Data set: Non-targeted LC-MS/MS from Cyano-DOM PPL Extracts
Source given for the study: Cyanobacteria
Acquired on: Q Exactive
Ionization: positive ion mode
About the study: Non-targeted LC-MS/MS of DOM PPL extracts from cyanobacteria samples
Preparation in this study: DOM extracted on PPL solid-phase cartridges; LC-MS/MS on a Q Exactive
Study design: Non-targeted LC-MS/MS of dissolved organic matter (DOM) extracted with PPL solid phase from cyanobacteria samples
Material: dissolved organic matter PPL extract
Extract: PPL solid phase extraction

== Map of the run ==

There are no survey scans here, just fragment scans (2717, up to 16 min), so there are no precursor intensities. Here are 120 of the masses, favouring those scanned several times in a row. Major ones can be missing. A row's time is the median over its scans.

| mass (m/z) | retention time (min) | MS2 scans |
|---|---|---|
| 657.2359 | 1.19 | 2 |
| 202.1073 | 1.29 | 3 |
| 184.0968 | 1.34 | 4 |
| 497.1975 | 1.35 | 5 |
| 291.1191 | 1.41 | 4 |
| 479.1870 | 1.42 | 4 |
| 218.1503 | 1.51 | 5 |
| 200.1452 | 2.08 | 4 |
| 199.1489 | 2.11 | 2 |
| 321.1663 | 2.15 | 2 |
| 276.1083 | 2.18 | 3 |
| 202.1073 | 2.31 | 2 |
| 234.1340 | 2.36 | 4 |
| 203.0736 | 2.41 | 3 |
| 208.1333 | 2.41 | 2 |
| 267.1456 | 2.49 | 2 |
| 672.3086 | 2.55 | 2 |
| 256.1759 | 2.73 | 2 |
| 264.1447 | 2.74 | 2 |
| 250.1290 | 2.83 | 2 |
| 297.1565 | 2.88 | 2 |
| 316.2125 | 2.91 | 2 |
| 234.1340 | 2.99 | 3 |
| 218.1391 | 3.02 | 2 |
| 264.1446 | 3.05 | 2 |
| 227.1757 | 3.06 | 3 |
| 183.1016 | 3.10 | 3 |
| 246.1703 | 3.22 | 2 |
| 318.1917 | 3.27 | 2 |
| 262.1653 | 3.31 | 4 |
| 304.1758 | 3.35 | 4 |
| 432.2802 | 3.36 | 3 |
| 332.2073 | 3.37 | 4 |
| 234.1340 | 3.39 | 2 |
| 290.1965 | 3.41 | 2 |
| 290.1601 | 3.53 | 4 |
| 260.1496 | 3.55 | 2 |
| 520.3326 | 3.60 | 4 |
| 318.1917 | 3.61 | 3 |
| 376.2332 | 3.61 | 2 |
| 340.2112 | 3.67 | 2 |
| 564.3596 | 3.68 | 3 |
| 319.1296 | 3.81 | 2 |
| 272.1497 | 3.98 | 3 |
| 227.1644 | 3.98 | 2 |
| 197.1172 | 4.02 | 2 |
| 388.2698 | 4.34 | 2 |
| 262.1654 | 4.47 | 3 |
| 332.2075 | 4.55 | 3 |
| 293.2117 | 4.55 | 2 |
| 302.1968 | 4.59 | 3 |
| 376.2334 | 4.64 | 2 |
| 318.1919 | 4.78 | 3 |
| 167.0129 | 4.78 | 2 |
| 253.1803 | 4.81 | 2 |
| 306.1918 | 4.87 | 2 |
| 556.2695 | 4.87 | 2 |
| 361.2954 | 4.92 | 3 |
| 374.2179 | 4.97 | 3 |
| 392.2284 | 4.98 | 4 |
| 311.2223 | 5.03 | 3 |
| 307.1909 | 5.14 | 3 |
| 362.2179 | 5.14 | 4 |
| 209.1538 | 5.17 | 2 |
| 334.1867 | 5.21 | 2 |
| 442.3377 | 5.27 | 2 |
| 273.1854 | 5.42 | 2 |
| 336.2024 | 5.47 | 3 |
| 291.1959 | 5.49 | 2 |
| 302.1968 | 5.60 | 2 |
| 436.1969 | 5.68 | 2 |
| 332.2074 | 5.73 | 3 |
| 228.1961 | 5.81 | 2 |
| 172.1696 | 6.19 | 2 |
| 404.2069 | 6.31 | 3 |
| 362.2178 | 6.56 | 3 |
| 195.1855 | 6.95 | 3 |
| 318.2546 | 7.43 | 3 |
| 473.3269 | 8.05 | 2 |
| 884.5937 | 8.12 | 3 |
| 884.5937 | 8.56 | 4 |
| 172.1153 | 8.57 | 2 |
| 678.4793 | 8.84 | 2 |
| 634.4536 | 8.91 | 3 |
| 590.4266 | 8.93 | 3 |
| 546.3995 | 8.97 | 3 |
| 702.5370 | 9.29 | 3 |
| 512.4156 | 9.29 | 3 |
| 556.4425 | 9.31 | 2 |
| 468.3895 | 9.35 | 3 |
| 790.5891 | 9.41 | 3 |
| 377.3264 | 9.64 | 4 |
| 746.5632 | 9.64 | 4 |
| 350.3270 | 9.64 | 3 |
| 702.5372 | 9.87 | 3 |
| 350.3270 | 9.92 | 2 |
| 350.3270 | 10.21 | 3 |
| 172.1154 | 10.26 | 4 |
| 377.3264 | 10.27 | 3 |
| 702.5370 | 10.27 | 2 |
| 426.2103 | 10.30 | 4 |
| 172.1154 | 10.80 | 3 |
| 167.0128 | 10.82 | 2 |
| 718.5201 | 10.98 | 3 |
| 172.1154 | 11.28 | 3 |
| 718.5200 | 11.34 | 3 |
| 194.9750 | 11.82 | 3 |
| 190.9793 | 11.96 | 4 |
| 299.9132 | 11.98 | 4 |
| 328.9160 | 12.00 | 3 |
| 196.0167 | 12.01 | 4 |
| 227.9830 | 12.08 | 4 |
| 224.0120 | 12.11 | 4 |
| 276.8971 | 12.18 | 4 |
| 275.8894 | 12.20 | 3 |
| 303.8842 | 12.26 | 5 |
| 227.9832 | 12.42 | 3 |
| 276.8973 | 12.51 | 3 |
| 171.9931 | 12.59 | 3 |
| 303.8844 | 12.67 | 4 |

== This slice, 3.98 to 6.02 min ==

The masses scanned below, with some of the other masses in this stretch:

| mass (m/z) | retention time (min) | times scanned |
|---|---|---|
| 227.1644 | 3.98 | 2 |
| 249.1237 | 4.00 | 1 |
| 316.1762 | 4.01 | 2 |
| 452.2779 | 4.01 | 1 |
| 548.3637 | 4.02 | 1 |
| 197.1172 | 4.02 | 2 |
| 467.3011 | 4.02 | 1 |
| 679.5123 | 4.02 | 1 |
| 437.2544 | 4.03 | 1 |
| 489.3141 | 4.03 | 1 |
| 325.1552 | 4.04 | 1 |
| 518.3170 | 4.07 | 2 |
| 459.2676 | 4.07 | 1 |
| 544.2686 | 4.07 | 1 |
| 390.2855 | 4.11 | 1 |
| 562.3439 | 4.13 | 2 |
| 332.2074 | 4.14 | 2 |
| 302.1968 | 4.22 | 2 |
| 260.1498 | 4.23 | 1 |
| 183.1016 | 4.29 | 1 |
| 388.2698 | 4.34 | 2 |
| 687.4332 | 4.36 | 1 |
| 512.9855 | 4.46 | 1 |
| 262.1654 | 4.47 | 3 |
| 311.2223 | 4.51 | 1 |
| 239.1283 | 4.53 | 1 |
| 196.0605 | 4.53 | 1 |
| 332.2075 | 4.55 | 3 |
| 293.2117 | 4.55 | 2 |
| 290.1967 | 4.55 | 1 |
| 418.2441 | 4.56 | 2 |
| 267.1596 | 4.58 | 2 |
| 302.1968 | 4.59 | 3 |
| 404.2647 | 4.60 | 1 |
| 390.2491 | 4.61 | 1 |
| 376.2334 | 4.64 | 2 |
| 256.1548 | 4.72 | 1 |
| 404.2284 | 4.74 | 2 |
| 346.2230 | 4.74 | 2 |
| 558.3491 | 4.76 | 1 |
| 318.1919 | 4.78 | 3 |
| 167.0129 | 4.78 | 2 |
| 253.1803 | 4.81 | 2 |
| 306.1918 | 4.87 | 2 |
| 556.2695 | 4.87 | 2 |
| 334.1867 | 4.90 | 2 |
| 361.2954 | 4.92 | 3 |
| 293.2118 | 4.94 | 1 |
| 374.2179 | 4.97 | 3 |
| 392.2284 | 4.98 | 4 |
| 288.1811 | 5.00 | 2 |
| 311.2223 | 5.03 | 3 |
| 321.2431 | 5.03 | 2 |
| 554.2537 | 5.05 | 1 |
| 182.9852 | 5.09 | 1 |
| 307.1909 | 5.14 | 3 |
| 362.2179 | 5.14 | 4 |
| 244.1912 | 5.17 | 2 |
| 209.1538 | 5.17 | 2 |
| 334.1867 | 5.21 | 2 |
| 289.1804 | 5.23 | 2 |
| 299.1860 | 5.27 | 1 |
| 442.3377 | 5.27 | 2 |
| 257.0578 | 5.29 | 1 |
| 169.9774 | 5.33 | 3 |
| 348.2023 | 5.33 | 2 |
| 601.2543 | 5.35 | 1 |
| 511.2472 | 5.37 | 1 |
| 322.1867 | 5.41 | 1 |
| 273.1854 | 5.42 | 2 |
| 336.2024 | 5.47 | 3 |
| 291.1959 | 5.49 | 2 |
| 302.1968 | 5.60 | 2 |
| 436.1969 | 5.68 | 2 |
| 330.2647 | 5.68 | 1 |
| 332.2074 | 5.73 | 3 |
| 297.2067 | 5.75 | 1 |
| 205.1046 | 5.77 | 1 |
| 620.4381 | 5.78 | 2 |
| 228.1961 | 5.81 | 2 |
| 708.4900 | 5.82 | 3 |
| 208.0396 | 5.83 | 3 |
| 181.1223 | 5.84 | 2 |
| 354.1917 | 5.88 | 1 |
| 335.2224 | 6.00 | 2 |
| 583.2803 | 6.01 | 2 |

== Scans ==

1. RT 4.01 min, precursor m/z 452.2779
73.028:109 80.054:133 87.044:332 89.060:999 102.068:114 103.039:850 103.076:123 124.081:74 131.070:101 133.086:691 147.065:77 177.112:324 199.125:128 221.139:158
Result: Ranked ion formulas (unconfirmed): C21H43NO7P+ 0.78. Assuming C21H43NO7P+: fragments: 177.112 C8H17O4+, 147.065 C6H11O4+, 133.086 C6H13O3+, 131.070 C6H11O3+, 103.076 C5H11O2+, 103.039 C4H7O3+, 89.060 C4H9O2+, 87.044 C4H7O2+, 73.028 C3H5O2+.

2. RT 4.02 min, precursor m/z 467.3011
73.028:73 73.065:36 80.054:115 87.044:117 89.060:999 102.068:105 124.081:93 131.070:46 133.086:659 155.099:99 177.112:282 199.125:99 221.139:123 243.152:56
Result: Fragments with one fitting formula: 89.060 C4H9O2+, 87.044 C4H7O2+, 73.028 C3H5O2+. Possible markers: 89.060 (polyethylene glycol unit).

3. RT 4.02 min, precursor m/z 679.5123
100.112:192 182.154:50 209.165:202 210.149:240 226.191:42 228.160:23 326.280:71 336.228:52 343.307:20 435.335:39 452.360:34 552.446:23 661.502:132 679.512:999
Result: Tentatively O=C1CCCCC(=O)NCCCCCCNC(=O)CCCCC(=O)NCCCCCCNC(=O)CCCCC(=O)NCCCCCCN1 or a related isomer (C36H66N6O6, [M+H]+). Estimated probability 0.51. Likely class: Lactams.
Assigned peaks: 679.512: C36H67N6O6+ precursor; 661.502: C36H65N6O5+; 552.446: C30H58N5O4+; 452.360: C24H46N5O3+; 343.307: C18H39N4O2+; 336.228: C18H30N3O3+; 326.280: C18H36N3O2+; 228.160: C12H22NO3+; 226.191: C12H24N3O+; 210.149: C12H20NO2+; 209.165: C12H21N2O+; 182.154: C11H20NO+; 100.112: C6H14N+
Possible structures for C36H66N6O6 [M+H]+ (probability): O=C1CCCCC(=O)NCCCCCCNC(=O)CCCCC(=O)NCCCCCCNC(=O)CCCCC(=O)NCCCCCCN1: 35%; none of these: 65%

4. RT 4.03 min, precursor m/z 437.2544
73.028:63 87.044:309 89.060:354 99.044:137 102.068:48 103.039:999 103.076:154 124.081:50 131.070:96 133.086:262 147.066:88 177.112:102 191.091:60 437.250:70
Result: Ranked ion formulas (unconfirmed): C24H37O7+ 0.76. If right, neutral C24H36O7, [M+H]+. Assuming C24H37O7+: peaks explained: 191.091 C8H15O5+, 147.066 C6H11O4+, 131.070 C6H11O3+, 103.076 C5H11O2+, 103.039 C4H7O3+, 99.044 C5H7O2+, 87.044 C4H7O2+, 73.028 C3H5O2+.

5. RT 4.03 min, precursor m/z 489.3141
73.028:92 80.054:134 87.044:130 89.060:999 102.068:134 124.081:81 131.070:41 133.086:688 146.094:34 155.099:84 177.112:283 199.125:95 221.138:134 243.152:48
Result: Fragments with one fitting formula: 89.060 C4H9O2+, 87.044 C4H7O2+, 73.028 C3H5O2+. Possible markers: 89.060 (polyethylene glycol unit).

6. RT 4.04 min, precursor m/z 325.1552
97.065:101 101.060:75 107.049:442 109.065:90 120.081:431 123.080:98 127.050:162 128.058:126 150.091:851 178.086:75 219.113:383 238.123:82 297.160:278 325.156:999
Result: Likely Cyclo(Phenylalanyl-N-methyltyrosyl), CN1C(=O)C(Cc2ccccc2)NC(=O)C1Cc1ccc(O)cc1 or a close isomer (C19H20N2O3, [M+H]+). Estimated probability 0.70. Likely class: Carboxylic acids and derivatives.
Assigned peaks: 325.156: C19H21N2O3+ precursor; 297.160: C18H21N2O2+; 238.123: C16H16NO+; 219.113: C12H15N2O2+; 178.086: C10H12NO2+; 150.091: C9H12NO+; 127.050: C5H7N2O2+; 123.080: C8H11O+; 120.081: C8H10N+; 109.065: C7H9O+; 107.049: C7H7O+; 101.060: C5H9O2+; 97.065: C6H9O+

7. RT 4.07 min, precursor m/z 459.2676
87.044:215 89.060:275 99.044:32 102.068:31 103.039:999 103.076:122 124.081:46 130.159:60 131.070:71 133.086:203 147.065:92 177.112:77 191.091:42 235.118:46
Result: Fragments with one fitting formula: 130.159 C8H20N+, 103.076 C5H11O2+, 103.039 C4H7O3+, 89.060 C4H9O2+, 87.044 C4H7O2+. Possible markers: 89.060 (polyethylene glycol unit).

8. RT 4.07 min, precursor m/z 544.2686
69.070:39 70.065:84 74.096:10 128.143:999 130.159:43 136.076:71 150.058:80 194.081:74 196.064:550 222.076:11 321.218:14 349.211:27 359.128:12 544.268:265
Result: Ion formula probably C25H42N3O8S+. Estimated probability 0.81.
Assigned peaks: 544.268: C25H42N3O8S+ precursor; 196.064: C6H14NO4S+; 194.081: C10H12NO3+; 150.058: C5H12NO2S+; 136.076: C8H10NO+; 130.159: C8H20N+; 128.143: C8H18N+; 70.065: C4H8N+

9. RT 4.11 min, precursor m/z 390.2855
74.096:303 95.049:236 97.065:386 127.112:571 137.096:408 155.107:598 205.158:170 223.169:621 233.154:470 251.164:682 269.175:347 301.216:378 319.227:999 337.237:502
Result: Ion formula probably C20H40NO6+. A better scan would help confirm this. Estimated probability 0.75.
Assigned peaks: 337.237: C20H33O4+; 319.227: C20H31O3+; 301.216: C20H29O2+; 205.158: C14H21O+; 155.107: C9H15O2+; 137.096: C9H13O+; 127.112: C8H15O+; 97.065: C6H9O+; 95.049: C6H7O+

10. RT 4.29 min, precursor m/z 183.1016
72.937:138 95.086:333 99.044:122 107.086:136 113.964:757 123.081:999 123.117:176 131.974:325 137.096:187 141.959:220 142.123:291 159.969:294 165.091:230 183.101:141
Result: C10H15O3+; most likely C10H14O3 as [M+H]+. No structure assigned. Estimated probability 0.79.
Assigned peaks: 183.101: C10H15O3+ precursor; 165.091: C10H13O2+; 137.096: C9H13O+; 123.081: C8H11O+; 107.086: C8H11+; 99.044: C5H7O2+; 95.086: C7H11+

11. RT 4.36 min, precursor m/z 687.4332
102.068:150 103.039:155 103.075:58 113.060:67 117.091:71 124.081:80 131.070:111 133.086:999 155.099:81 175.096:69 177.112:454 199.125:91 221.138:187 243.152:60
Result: Fragments with one fitting formula: 103.075 C5H11O2+, 103.039 C4H7O3+.

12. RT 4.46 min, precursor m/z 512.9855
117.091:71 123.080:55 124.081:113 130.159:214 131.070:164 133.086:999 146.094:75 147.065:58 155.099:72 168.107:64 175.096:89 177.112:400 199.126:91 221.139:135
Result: Fragments with one fitting formula: 130.159 C8H20N+, 117.091 C6H13O2+.

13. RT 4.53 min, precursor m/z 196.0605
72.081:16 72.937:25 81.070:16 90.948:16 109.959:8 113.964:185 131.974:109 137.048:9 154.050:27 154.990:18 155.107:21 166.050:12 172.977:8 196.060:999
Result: Neutral losses: C2H2O to 154.050. Fragments with one fitting formula: 81.070 C6H9+.

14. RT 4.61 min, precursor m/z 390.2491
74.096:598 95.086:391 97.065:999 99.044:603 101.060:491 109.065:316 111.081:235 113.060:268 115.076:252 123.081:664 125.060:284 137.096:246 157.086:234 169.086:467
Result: Ion formula probably C19H36NO7+. Estimated probability 0.80.
Assigned peaks: 169.086: C9H13O3+; 157.086: C8H13O3+; 137.096: C9H13O+; 125.060: C7H9O2+; 123.081: C8H11O+; 115.076: C6H11O2+; 113.060: C6H9O2+; 111.081: C7H11O+; 109.065: C7H9O+; 101.060: C5H9O2+; 99.044: C5H7O2+; 97.065: C6H9O+; 95.086: C7H11+

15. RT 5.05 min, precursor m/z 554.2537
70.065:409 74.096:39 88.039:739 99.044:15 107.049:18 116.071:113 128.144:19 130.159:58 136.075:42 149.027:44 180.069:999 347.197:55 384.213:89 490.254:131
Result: Fragments with one fitting formula: 130.159 C8H20N+, 116.071 C5H10NO2+, 88.039 C3H6NO2+, 70.065 C4H8N+. Possible markers: 70.065 (proline immonium).

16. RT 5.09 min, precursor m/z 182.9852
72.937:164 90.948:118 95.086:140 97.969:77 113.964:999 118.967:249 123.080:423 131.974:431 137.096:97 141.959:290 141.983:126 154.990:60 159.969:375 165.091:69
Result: Reads as inorganic or metal-containing ion. Estimated probability 0.80.

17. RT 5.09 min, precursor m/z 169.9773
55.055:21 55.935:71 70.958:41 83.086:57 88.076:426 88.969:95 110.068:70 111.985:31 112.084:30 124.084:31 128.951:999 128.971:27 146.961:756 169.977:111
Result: Reads as inorganic or metal-containing ion. Estimated probability 0.80.

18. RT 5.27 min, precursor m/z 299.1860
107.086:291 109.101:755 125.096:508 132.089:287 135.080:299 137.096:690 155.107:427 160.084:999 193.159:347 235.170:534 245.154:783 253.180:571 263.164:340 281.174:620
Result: Composition C16H27O5+; not identified further. Estimated probability 0.99.
Assigned peaks: 281.174: C16H25O4+; 263.164: C16H23O3+; 253.180: C15H25O3+; 245.154: C16H21O2+; 235.170: C15H23O2+; 193.159: C13H21O+; 155.107: C9H15O2+; 137.096: C9H13O+; 135.080: C9H11O+; 125.096: C8H13O+; 109.101: C8H13+; 107.086: C8H11+

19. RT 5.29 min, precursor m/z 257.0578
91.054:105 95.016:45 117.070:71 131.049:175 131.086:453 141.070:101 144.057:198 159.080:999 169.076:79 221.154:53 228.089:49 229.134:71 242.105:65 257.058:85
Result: Ranked ion formulas (unconfirmed): C11H14O5P+ 0.38; C12H14ClO4+ 0.23. Neutral losses: H3PO4 to 159.080. Fragments with one fitting formula: 131.086 C10H11+, 117.070 C9H9+, 91.054 C7H7+.

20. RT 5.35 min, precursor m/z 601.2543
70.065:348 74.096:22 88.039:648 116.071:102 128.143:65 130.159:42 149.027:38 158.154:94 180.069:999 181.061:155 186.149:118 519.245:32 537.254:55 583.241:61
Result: Ion formula probably C26H41N4O10S+. Estimated probability 0.68.
Assigned peaks: 583.241: C26H39N4O9S+; 537.254: C25H37N4O9+; 186.149: C10H20NO2+; 181.061: C8H9N2O3+; 180.069: C6H14NO3S+; 158.154: C9H20NO+; 130.159: C8H20N+; 128.143: C8H18N+; 116.071: C5H10NO2+; 88.039: C3H6NO2+; 70.065: C4H8N+

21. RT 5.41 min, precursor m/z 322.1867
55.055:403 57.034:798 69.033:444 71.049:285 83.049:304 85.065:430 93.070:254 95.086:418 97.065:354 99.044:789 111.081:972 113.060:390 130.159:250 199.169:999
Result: Ion formula probably C14H28NO7+. Estimated probability 0.88.
Assigned peaks: 199.169: C12H23O2+; 113.060: C6H9O2+; 111.081: C7H11O+; 99.044: C5H7O2+; 97.065: C6H9O+; 95.086: C7H11+; 93.070: C7H9+; 85.065: C5H9O+; 83.049: C5H7O+; 71.049: C4H7O+; 69.033: C4H5O+; 57.034: C3H5O+; 55.055: C4H7+

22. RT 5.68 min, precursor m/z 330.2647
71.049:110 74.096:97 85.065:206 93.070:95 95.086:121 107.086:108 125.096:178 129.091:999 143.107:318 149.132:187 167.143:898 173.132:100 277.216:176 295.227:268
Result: C18H36NO4+; most likely C18H32O4 as [M+NH4]+. No structure assigned. Estimated probability 0.86.
Assigned peaks: 295.227: C18H31O3+; 277.216: C18H29O2+; 173.132: C13H17+; 167.143: C11H19O+; 149.132: C11H17+; 143.107: C8H15O2+; 129.091: C7H13O2+; 125.096: C8H13O+; 107.086: C8H11+; 95.086: C7H11+; 93.070: C7H9+; 85.065: C5H9O+; 71.049: C4H7O+

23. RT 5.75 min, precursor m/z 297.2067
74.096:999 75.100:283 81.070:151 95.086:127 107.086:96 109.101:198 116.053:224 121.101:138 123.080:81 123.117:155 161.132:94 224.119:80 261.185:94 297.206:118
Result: Composition C17H29O4+; not identified further. A better scan would help confirm this. Some main peaks are unassigned, so the spectrum may be mixed.

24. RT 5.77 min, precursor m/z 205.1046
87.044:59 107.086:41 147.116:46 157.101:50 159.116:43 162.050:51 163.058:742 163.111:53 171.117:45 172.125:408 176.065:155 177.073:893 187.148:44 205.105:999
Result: Composition C13H17S+; not identified further. Estimated probability 0.99.
Assigned peaks: 205.105: C13H17S+ precursor; 177.073: C11H13S+; 176.065: C11H12S+•; 172.125: C13H16+•; 171.117: C13H15+; 163.058: C10H11S+; 159.116: C12H15+; 157.101: C12H13+; 147.116: C11H15+; 107.086: C8H11+

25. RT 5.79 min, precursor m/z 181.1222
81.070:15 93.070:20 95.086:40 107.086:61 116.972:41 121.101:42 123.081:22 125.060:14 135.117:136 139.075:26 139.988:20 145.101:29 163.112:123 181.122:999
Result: [M+H]+, C11H16O2, CC1(C)CCCC2(C)OC(=O)C=C12, Dihydroactinidiolide [level 2]. Class: Benzofurans.
Assigned peaks: 181.122: C11H17O2+ precursor; 163.112: C11H15O+; 145.101: C11H13+; 139.075: C8H11O2+; 135.117: C10H15+; 125.060: C7H9O2+; 123.081: C8H11O+; 121.101: C9H13+; 107.086: C8H11+; 95.086: C7H11+; 93.070: C7H9+; 81.070: C6H9+

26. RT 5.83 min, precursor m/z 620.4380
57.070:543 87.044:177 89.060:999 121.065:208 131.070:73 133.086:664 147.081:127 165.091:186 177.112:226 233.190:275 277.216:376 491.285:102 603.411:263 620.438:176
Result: Composition C32H62NO10+; not identified further. Estimated probability 1.00.
Assigned peaks: 620.438: C32H62NO10+ precursor; 603.411: C32H59O10+; 491.285: C24H43O10+; 277.216: C18H29O2+; 233.190: C16H25O+; 177.112: C8H17O4+; 165.091: C10H13O2+; 147.081: C10H11O+; 133.086: C6H13O3+; 131.070: C6H11O3+; 121.065: C8H9O+; 89.060: C4H9O2+; 87.044: C4H7O2+; 57.070: C4H9+

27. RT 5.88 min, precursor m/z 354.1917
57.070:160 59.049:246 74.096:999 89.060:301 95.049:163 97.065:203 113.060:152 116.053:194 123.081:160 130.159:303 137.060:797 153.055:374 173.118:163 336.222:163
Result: Composition C18H28NO6+; not identified further. Estimated probability 0.94.
Assigned peaks: 153.055: C8H9O3+; 137.060: C8H9O2+; 123.081: C8H11O+; 113.060: C6H9O2+; 97.065: C6H9O+; 95.049: C6H7O+; 89.060: C4H9O2+; 59.049: C3H7O+; 57.070: C4H9+

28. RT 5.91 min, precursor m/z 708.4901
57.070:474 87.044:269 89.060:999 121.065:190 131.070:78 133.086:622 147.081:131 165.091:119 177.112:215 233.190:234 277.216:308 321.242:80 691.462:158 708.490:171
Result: Tentatively Octoxynol-11, CC(C)(C)CC(C)(C)c1ccc(OCCOCCOCCOCCOCCOCCOCCOCCOCCOCCOCCO)cc1 (C36H66O12, [M+NH4]+). Estimated probability 0.65. Likely class: Benzene and substituted derivatives.
Assigned peaks: 708.490: C36H70NO12+ precursor; 691.462: C36H67O12+; 321.242: C20H33O3+; 277.216: C18H29O2+; 233.190: C16H25O+; 177.112: C8H17O4+; 165.091: C10H13O2+; 147.081: C10H11O+; 133.086: C6H13O3+; 131.070: C6H11O3+; 121.065: C8H9O+; 89.060: C4H9O2+; 87.044: C4H7O2+; 57.070: C4H9+
Possible structures for C36H66O12 [M+NH4]+ (probability): Octoxynol-11, CC(C)(C)CC(C)(C)c1ccc(OCCOCCOCCOCCOCCOCCOCCOCCOCCOCCOCCO)cc1: 65%; CCCCCCCCc1ccc(OCCOCCOCCOCCOCCOCCOCCOCCOCCOCCOCCO)cc1: 3%; none of these: 32%

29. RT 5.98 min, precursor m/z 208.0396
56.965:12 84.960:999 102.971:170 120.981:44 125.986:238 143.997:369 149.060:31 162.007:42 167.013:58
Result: Likely calcium adduct ion: CaC7H10N3O2+. Estimated probability 0.80.

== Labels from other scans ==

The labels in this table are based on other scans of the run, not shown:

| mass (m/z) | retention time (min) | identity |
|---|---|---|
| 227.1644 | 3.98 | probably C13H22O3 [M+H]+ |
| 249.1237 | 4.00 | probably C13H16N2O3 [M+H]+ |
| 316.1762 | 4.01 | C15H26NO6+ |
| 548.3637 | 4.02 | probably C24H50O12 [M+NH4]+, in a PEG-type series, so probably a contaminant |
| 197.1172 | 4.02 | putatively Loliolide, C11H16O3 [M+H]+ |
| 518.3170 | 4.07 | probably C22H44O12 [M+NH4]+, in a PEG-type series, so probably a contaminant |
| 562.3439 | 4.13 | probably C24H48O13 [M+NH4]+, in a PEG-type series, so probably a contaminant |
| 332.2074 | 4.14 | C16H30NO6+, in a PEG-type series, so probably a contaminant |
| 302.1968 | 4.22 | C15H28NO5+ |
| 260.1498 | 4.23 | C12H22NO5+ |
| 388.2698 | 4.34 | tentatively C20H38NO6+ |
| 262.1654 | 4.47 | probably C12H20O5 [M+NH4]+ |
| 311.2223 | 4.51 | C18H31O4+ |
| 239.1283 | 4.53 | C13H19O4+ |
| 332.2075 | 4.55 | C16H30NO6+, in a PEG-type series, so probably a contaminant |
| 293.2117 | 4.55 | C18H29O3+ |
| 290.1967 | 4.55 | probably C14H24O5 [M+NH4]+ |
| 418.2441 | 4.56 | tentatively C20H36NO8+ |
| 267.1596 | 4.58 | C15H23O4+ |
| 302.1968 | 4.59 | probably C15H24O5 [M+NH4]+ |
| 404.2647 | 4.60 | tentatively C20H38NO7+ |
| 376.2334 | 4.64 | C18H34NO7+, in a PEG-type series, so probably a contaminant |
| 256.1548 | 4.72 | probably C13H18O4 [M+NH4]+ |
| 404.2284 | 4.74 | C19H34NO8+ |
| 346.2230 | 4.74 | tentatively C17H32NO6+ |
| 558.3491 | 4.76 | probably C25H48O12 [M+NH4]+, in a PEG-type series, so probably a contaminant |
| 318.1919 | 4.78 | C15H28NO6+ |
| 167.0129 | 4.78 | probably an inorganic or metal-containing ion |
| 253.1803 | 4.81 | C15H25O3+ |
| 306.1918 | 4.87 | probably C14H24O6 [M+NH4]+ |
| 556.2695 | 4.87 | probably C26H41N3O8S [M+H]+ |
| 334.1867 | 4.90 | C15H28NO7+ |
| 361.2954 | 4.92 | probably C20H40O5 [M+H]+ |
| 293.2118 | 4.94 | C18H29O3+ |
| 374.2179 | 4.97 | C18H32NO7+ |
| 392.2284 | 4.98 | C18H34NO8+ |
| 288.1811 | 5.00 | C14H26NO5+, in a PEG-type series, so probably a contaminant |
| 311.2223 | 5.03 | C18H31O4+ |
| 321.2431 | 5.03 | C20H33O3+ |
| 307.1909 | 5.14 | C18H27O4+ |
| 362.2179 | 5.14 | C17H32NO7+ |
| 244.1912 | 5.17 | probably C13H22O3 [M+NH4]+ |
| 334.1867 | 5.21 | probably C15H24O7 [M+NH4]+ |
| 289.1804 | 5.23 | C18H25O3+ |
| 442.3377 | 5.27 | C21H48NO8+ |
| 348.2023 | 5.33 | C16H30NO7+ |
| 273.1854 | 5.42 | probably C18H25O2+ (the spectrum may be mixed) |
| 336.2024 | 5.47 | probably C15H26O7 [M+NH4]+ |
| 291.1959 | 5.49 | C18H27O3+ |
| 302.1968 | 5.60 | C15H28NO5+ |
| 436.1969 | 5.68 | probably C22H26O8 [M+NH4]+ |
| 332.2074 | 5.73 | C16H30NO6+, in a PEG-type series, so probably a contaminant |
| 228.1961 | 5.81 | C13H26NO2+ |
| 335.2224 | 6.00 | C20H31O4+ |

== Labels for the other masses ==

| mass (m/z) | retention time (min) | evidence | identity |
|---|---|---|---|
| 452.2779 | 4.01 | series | probably a PEG-type polymer or detergent, one of a series with steps of C2H4O |
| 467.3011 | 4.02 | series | probably a PEG-type polymer or detergent, one of a series with steps of C2H4O |
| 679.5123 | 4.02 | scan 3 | tentatively O=C1CCCCC(=O)NCCCCCCNC(=O)CCCCC(=O)NCCCCCCNC(=O)CCCCC(=O)NCCCCCCN1 or an isomer, C36H66N6O6 [M+H]+, usually a lab contaminant |
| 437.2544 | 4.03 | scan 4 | unknown |
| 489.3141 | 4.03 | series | probably a PEG-type polymer or detergent, one of a series with steps of C2H4O |
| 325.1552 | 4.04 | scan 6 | likely Cyclo(Phenylalanyl-N-methyltyrosyl) or an isomer, C19H20N2O3 [M+H]+ |
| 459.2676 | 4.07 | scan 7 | unknown |
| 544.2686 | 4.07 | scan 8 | tentatively C25H42N3O8S+ |
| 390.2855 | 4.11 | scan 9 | tentatively C20H40NO6+ |
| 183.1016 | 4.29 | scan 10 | probably C10H14O3 [M+H]+ |
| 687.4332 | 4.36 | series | probably a PEG-type polymer or detergent, one of a series with steps of C2H4O |
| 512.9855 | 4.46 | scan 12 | unknown |
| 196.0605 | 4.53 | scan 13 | unknown |
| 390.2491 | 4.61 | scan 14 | tentatively C19H36NO7+ |
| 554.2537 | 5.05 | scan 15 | unknown |
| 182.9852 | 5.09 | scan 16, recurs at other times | probably an inorganic or metal-containing ion (perhaps background, or a peak's tail) |
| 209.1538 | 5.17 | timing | probably [M+H-H2O]+ of the molecule that gives 244.1912 (C13H22O3) |
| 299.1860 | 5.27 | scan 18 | C16H27O5+ |
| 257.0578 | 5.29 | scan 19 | unknown |
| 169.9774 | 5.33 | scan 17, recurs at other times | probably an inorganic or metal-containing ion (perhaps background, or a peak's tail) |
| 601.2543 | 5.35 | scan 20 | tentatively C26H41N4O10S+ |
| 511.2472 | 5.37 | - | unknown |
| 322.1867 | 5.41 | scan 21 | tentatively C14H28NO7+ |
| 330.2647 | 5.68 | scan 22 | probably C18H32O4 [M+NH4]+ |
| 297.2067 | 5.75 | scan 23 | probably C17H29O4+ (the spectrum may be mixed) |
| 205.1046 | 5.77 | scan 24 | C13H17S+ |
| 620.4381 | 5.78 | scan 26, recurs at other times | C32H62NO10+ (perhaps background, or a peak's tail) |
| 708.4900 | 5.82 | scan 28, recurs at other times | tentatively Octoxynol-11, C36H66O12 [M+NH4]+, usually a lab contaminant (perhaps background, or a peak's tail) |
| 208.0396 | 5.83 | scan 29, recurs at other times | probably a calcium adduct ion (perhaps background, or a peak's tail) |
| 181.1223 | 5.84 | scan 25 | putatively Dihydroactinidiolide, C11H16O2 [M+H]+ |
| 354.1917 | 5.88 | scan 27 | C18H28NO6+ |
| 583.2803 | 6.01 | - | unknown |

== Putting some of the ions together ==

- At 5.17 min, 2 masses probably come from one molecule, C13H22O3: 244.1912 [M+NH4]+ and 209.1538 [M+H-H2O]+.